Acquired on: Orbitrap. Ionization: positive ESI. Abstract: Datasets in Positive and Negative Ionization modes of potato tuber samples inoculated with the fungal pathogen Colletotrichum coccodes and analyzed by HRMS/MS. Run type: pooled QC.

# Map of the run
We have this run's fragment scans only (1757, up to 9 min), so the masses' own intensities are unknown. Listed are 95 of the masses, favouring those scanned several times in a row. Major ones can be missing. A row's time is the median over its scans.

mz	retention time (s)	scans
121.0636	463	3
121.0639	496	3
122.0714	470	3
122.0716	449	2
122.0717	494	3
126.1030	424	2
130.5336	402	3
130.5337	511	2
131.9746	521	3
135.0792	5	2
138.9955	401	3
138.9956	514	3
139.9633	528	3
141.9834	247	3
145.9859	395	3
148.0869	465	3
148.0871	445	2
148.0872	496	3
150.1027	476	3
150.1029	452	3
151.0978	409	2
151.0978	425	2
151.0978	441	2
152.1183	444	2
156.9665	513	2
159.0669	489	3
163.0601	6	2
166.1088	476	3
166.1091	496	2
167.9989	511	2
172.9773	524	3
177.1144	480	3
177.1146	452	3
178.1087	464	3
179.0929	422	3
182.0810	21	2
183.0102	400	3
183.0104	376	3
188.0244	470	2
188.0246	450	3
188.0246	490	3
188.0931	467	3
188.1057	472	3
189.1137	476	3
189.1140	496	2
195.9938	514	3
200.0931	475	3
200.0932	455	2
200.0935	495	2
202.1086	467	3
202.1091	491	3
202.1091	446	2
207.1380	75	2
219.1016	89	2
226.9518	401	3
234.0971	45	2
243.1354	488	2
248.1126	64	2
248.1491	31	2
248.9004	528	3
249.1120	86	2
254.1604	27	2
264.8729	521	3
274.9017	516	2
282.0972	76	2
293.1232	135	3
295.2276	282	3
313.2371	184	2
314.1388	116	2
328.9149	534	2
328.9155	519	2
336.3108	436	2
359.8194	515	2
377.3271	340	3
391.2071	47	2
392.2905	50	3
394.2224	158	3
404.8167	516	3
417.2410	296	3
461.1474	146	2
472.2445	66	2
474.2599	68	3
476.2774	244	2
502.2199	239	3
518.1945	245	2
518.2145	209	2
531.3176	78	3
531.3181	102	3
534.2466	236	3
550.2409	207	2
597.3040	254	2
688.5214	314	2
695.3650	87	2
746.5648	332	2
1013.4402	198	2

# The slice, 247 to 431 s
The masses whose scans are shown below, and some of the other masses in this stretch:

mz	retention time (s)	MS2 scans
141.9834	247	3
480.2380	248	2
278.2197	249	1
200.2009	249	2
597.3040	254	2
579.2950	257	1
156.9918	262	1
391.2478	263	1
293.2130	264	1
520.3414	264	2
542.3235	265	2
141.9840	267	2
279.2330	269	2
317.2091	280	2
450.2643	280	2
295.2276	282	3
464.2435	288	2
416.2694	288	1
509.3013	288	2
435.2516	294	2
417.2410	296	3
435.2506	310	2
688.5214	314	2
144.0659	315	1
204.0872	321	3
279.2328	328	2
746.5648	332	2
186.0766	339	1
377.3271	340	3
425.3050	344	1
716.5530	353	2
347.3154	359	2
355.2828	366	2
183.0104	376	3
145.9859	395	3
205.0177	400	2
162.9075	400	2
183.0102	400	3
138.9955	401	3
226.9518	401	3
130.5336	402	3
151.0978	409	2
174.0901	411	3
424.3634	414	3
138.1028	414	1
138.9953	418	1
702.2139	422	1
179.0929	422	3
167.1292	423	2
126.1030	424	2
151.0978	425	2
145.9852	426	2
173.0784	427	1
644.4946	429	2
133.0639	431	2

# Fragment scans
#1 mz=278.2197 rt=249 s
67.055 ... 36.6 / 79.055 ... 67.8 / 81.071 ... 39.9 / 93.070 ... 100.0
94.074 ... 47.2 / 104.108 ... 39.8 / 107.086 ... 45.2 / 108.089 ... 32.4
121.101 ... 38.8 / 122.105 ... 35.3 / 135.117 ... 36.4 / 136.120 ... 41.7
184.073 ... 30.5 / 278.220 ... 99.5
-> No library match. Formula: undetermined. By mass alone: 104.108 C5H14NO+, 81.071 C6H9+. Commonly read as 104.108 (choline), though other structures fit.

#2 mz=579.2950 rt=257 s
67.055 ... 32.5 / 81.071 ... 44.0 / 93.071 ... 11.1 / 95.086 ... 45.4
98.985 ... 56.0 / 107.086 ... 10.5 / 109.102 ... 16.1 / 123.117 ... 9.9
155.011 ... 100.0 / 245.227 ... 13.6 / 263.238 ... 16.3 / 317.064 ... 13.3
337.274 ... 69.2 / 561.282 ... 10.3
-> Tentative composition C27H48O11P+. Estimated probability 0.81. Class: Glycerophospholipids.
Annotated peaks:
  561.282: C27H46O10P+ (loss of H2O)
  337.274: C21H37O3+
  317.064: C9H18O10P+
  263.238: C18H31O+
  245.227: C18H29+
  155.011: C3H8O5P+
  123.117: C9H15+
  109.102: C8H13+
  107.086: C8H11+
  98.985: H4O4P+
  95.086: C7H11+
  93.071: C7H9+
  81.071: C6H9+
  67.055: C5H7+

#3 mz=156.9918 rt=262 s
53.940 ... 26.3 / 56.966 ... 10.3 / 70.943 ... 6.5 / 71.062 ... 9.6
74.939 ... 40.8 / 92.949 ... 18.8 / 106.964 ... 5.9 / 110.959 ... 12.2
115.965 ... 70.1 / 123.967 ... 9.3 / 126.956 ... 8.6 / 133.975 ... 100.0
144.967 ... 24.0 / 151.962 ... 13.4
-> Likely inorganic or metal-containing ion. Estimated probability 0.80.

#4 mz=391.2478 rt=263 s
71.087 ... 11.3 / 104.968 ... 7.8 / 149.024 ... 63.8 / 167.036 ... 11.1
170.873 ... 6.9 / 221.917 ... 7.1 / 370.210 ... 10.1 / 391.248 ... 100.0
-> Tentative composition C23H35O5+. A better scan would help confirm this. Estimated probability 0.74.
Annotated peaks:
  391.248: precursor
  149.024: C8H5O3+
  71.087: C5H11+

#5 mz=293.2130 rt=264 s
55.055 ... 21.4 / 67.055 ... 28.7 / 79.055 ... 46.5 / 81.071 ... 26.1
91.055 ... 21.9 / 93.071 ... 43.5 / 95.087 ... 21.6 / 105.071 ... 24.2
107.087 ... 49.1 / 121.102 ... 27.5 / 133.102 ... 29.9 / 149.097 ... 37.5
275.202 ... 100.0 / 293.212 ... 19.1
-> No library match. Formula: undetermined. Mass differences fit H2O to 275.202. By mass alone: 149.097 C10H13O+, 133.102 C10H13+.

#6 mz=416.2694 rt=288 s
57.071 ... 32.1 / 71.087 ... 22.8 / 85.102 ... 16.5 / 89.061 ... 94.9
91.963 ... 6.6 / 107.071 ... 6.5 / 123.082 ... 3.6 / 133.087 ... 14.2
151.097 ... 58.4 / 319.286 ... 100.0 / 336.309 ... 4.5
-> Tentative composition C18H42NO7S+. A better scan would help confirm this. Estimated probability 0.67.
Ranked candidates for C18H38O7S [M+NH4]+:
  2-[2-(2-dodecoxyethoxy)ethoxy]ethyl hydrogen sulfate, CCCCCCCCCCCCOCCOCCOCCOS(=O)(=O)O, p=43%
  none of these, p=57%
Annotated peaks:
  319.286: C18H39O4+ (loss of H3NO3S)
  151.097: C6H15O4+
  133.087: C6H13O3+
  107.071: C4H11O3+
  89.061: C4H9O2+
  85.102: C6H13+

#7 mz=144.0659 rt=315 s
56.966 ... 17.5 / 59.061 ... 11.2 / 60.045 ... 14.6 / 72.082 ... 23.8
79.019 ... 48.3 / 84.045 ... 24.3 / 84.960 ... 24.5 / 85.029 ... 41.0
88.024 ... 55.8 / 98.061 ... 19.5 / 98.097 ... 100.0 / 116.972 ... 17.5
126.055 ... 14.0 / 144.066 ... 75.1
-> Tentative composition C6H10NO3+. The call may need more than this one scan.

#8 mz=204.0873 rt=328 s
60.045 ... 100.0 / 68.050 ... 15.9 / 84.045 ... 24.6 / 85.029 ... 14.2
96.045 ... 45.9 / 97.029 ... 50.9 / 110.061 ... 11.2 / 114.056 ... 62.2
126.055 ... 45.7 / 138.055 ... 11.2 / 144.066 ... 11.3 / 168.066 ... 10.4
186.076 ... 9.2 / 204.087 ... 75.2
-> Composition C8H14NO5+; not identified further. Estimated probability 1.00. Class: Organooxygen compounds.
Annotated peaks:
  204.087: precursor
  186.076: C8H12NO4+ (loss of H2O)
  168.066: C8H10NO3+ (loss of 2 H2O)
  144.066: C6H10NO3+ (loss of C2H4O2)
  138.055: C7H8NO2+
  126.055: C6H8NO2+ (loss of C2H6O3)
  114.056: C5H8NO2+ (loss of C3H6O3)
  110.061: C6H8NO+ (loss of C2H6O4)
  97.029: C5H5O2+ (loss of C3H9NO3)
  96.045: C5H6NO+ (loss of C3H8O4)
  85.029: C4H5O2+ (loss of C4H9NO3)
  84.045: C4H6NO+ (loss of C4H8O4)
  68.050: C4H6N+ (loss of C4H8O5)

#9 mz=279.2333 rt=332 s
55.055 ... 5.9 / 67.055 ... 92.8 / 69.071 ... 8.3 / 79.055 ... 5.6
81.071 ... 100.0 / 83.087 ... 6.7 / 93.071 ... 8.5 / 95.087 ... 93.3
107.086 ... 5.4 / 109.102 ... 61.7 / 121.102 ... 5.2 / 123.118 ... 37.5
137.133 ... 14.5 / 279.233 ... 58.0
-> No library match. Formula: undetermined. By mass alone: 121.102 C9H13+, 107.086 C8H11+.

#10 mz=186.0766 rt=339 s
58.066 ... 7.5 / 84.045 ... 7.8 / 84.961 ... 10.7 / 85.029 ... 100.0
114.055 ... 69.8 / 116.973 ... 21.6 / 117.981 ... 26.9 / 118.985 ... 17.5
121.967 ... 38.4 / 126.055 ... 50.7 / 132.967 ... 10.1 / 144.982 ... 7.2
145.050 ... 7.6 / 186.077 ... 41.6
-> Composition C8H12NO4+; not identified further. A better scan would help confirm this. Estimated probability 0.95.
Annotated peaks:
  186.077: precursor
  145.050: C6H9O4+ (loss of C2H3N)
  126.055: C6H8NO2+ (loss of C2H4O2)
  114.055: C5H8NO2+ (loss of C3H4O2)
  85.029: C4H5O2+ (loss of C4H7NO2)
  84.045: C4H6NO+ (loss of C4H6O3)
  58.066: C3H8N+ (loss of C5H4O4)

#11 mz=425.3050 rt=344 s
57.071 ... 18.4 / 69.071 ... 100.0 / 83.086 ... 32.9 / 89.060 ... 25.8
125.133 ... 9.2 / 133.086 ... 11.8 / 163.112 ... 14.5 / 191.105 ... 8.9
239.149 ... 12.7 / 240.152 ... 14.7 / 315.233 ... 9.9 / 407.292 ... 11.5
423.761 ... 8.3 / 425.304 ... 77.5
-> Composition C28H41O3+; not identified further. A better scan would help confirm this. Estimated probability 0.92.
Annotated peaks:
  425.304: precursor
  315.233: C21H31O2+ (loss of C7H10O)
  240.152: C17H20O+•
  163.112: C11H15O+
  125.133: C9H17+
  83.086: C6H11+
  69.071: C5H9+
  57.071: C4H9+

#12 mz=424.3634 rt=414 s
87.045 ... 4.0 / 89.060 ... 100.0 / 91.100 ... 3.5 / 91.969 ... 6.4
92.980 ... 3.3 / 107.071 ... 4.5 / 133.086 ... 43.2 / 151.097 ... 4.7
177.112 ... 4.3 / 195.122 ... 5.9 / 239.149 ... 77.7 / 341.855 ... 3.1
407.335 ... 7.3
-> Likely Laureth-5, CCCCCCCCCCCCOCCOCCOCCOCCOCCO or a close isomer (C22H46O6, [M+NH4]+). Estimated probability 0.77. Class: Organooxygen compounds.
Ranked candidates for C22H46O6 [M+NH4]+:
  Laureth-5, CCCCCCCCCCCCOCCOCCOCCOCCOCCO, p=48%
  CCCCCCCCCCC(C)OCCOCCOCCOCCOCCO, p=17%
  CCCCCCCCCC(CC)OCCOCCOCCOCCOCCO, p=9%
  CCCCCCCC(CCCC)OCCOCCOCCOCCOCCO, p=4%
  none of these, p=22%
Annotated peaks:
  407.335: C22H47O6+ (loss of NH3)
  239.149: C10H23O6+ (loss of C12H27N)
  195.122: C8H19O5+
  151.097: C6H15O4+
  107.071: C4H11O3+

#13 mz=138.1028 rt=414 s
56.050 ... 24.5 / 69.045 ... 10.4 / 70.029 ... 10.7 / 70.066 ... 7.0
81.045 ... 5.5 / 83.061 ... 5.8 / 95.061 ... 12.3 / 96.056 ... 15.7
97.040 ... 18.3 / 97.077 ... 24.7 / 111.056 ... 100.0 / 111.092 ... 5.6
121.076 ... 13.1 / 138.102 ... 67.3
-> Likely formula C7H11N3 ([M+H]+, ion C7H12N3+).

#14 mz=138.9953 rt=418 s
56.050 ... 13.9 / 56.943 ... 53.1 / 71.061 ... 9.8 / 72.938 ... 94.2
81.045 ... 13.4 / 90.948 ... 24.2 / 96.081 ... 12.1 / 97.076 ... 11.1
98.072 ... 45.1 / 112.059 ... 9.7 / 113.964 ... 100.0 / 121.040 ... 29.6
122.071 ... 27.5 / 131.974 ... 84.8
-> Likely inorganic or metal-containing ion. Estimated probability 0.80.

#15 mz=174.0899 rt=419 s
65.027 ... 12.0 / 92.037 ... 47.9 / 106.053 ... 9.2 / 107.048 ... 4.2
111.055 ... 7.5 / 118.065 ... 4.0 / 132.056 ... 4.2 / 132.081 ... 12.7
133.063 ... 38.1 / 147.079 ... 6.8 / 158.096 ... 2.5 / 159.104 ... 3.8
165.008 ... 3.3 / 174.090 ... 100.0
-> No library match. Formula: undetermined. Mass differences fit HCN to 147.079. By mass alone: 158.096 C11H12N+, 132.081 C9H10N+, 132.056 C7H6N3+, 118.065 C8H8N+.

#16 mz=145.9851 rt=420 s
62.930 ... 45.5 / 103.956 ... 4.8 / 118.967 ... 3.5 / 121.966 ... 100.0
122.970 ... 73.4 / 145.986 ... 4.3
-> Likely inorganic or metal-containing ion. Estimated probability 0.80.

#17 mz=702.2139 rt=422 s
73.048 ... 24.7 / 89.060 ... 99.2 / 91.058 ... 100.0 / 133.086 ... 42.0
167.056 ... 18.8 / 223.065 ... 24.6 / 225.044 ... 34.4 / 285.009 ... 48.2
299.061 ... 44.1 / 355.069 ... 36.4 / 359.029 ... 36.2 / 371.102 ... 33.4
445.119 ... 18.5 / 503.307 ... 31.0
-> Likely siloxane background ion. Estimated probability 0.95.

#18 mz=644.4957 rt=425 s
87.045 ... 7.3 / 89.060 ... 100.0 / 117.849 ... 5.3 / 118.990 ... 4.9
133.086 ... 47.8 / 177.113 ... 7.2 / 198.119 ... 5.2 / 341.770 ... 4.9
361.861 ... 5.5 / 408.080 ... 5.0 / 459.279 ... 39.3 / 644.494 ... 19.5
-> Likely formula C32H66O11 ([M+NH4]+, ion C32H70NO11+). Estimated probability 0.88. Class: Organooxygen compounds.
Ranked candidates for C32H66O11 [M+NH4]+:
  CCCCCCCCCCCCOCCOCCOCCOCCOCCOCCOCCOCCOCCOCCO, p=37%
  CC(C)CC(C)CC(CC(C)C)OCCOCCOCCOCCOCCOCCOCCOCCOCCOCCO, p=6%
  CCCCCCCCCCC(C)OCCOCCOCCOCCOCCOCCOCCOCCOCCOCCO (in silico), p=4%
  none of these, p=53%
Annotated peaks:
  644.494: precursor
  459.279: C20H43O11+ (loss of C12H27N)
  177.113: C8H17O4+
  133.086: C6H13O3+
  89.060: C4H9O2+
  87.045: C4H7O2+

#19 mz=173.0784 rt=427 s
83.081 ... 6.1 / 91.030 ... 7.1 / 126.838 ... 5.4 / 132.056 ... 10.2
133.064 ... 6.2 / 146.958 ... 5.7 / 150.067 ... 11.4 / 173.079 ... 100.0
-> Composition C6H14NaO4+; not identified further. Another ion of the same compound would help confirm this.

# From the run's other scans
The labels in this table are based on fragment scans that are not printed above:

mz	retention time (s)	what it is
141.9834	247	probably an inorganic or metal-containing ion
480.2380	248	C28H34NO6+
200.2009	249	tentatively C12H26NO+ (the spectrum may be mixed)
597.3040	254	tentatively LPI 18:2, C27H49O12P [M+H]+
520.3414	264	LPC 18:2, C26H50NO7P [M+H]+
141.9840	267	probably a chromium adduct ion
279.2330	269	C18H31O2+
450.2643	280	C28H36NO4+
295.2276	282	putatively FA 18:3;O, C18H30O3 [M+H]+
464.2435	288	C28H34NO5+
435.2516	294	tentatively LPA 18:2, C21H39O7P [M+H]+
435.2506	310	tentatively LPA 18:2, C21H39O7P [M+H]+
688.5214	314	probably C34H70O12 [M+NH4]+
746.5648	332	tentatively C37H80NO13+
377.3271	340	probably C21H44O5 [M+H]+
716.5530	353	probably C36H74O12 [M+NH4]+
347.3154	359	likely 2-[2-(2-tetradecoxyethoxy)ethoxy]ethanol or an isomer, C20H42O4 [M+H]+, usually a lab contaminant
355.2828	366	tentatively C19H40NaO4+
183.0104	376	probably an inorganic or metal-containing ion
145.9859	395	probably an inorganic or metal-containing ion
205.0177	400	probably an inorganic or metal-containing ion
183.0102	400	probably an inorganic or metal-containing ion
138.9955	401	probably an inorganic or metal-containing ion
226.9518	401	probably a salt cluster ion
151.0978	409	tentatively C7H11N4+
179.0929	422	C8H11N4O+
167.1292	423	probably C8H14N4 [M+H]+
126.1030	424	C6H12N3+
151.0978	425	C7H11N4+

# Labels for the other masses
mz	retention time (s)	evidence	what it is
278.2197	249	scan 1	not assigned
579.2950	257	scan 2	tentatively C27H48O11P+
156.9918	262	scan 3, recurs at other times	probably an inorganic or metal-containing ion (perhaps background, or a peak's tail)
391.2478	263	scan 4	tentatively C23H35O5+
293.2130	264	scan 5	not assigned
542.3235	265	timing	probably [M+Na]+ of the molecule that gives 520.3414 (LPC 18:2)
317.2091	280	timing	probably [M+Na]+ of the molecule that gives 295.2276 (putatively FA 18:3;O)
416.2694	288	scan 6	tentatively C18H42NO7S+
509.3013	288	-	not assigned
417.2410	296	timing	probably [M+H-H2O]+ of the molecule that gives 435.2516 (tentatively LPA 18:2)
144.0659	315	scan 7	tentatively C6H10NO3+
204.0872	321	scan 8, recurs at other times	C8H14NO5+ (perhaps background, or a peak's tail)
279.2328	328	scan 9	not assigned
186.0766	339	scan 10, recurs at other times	probably C8H12NO4+ (perhaps background, or a peak's tail)
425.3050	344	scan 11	probably C28H41O3+
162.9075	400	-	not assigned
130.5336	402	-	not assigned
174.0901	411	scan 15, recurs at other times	not assigned (perhaps background, or a peak's tail)
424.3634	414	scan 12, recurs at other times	likely Laureth-5 or an isomer, C22H46O6 [M+NH4]+, usually a lab contaminant (perhaps background, or a peak's tail)
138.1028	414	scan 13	probably C7H11N3 [M+H]+
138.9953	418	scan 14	probably an inorganic or metal-containing ion
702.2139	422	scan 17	probably a siloxane background ion
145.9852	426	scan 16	probably an inorganic or metal-containing ion
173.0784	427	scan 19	probably C6H14NaO4+
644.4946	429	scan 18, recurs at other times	probably C32H66O11 [M+NH4]+ (perhaps background, or a peak's tail)
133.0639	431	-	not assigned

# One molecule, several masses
- At 264 s, 2 masses probably come from one molecule, LPC 18:2 (C26H50NO7P): 520.3414 [M+H]+ and 542.3235 [M+Na]+.
- At 282 s, 2 masses probably come from one molecule, putatively FA 18:3;O (C18H30O3): 295.2276 [M+H]+ and 317.2091 [M+Na]+.
- At 294 s, 2 masses probably come from one molecule, tentatively LPA 18:2 (C21H39O7P): 435.2516 [M+H]+ and 417.2410 [M+H-H2O]+.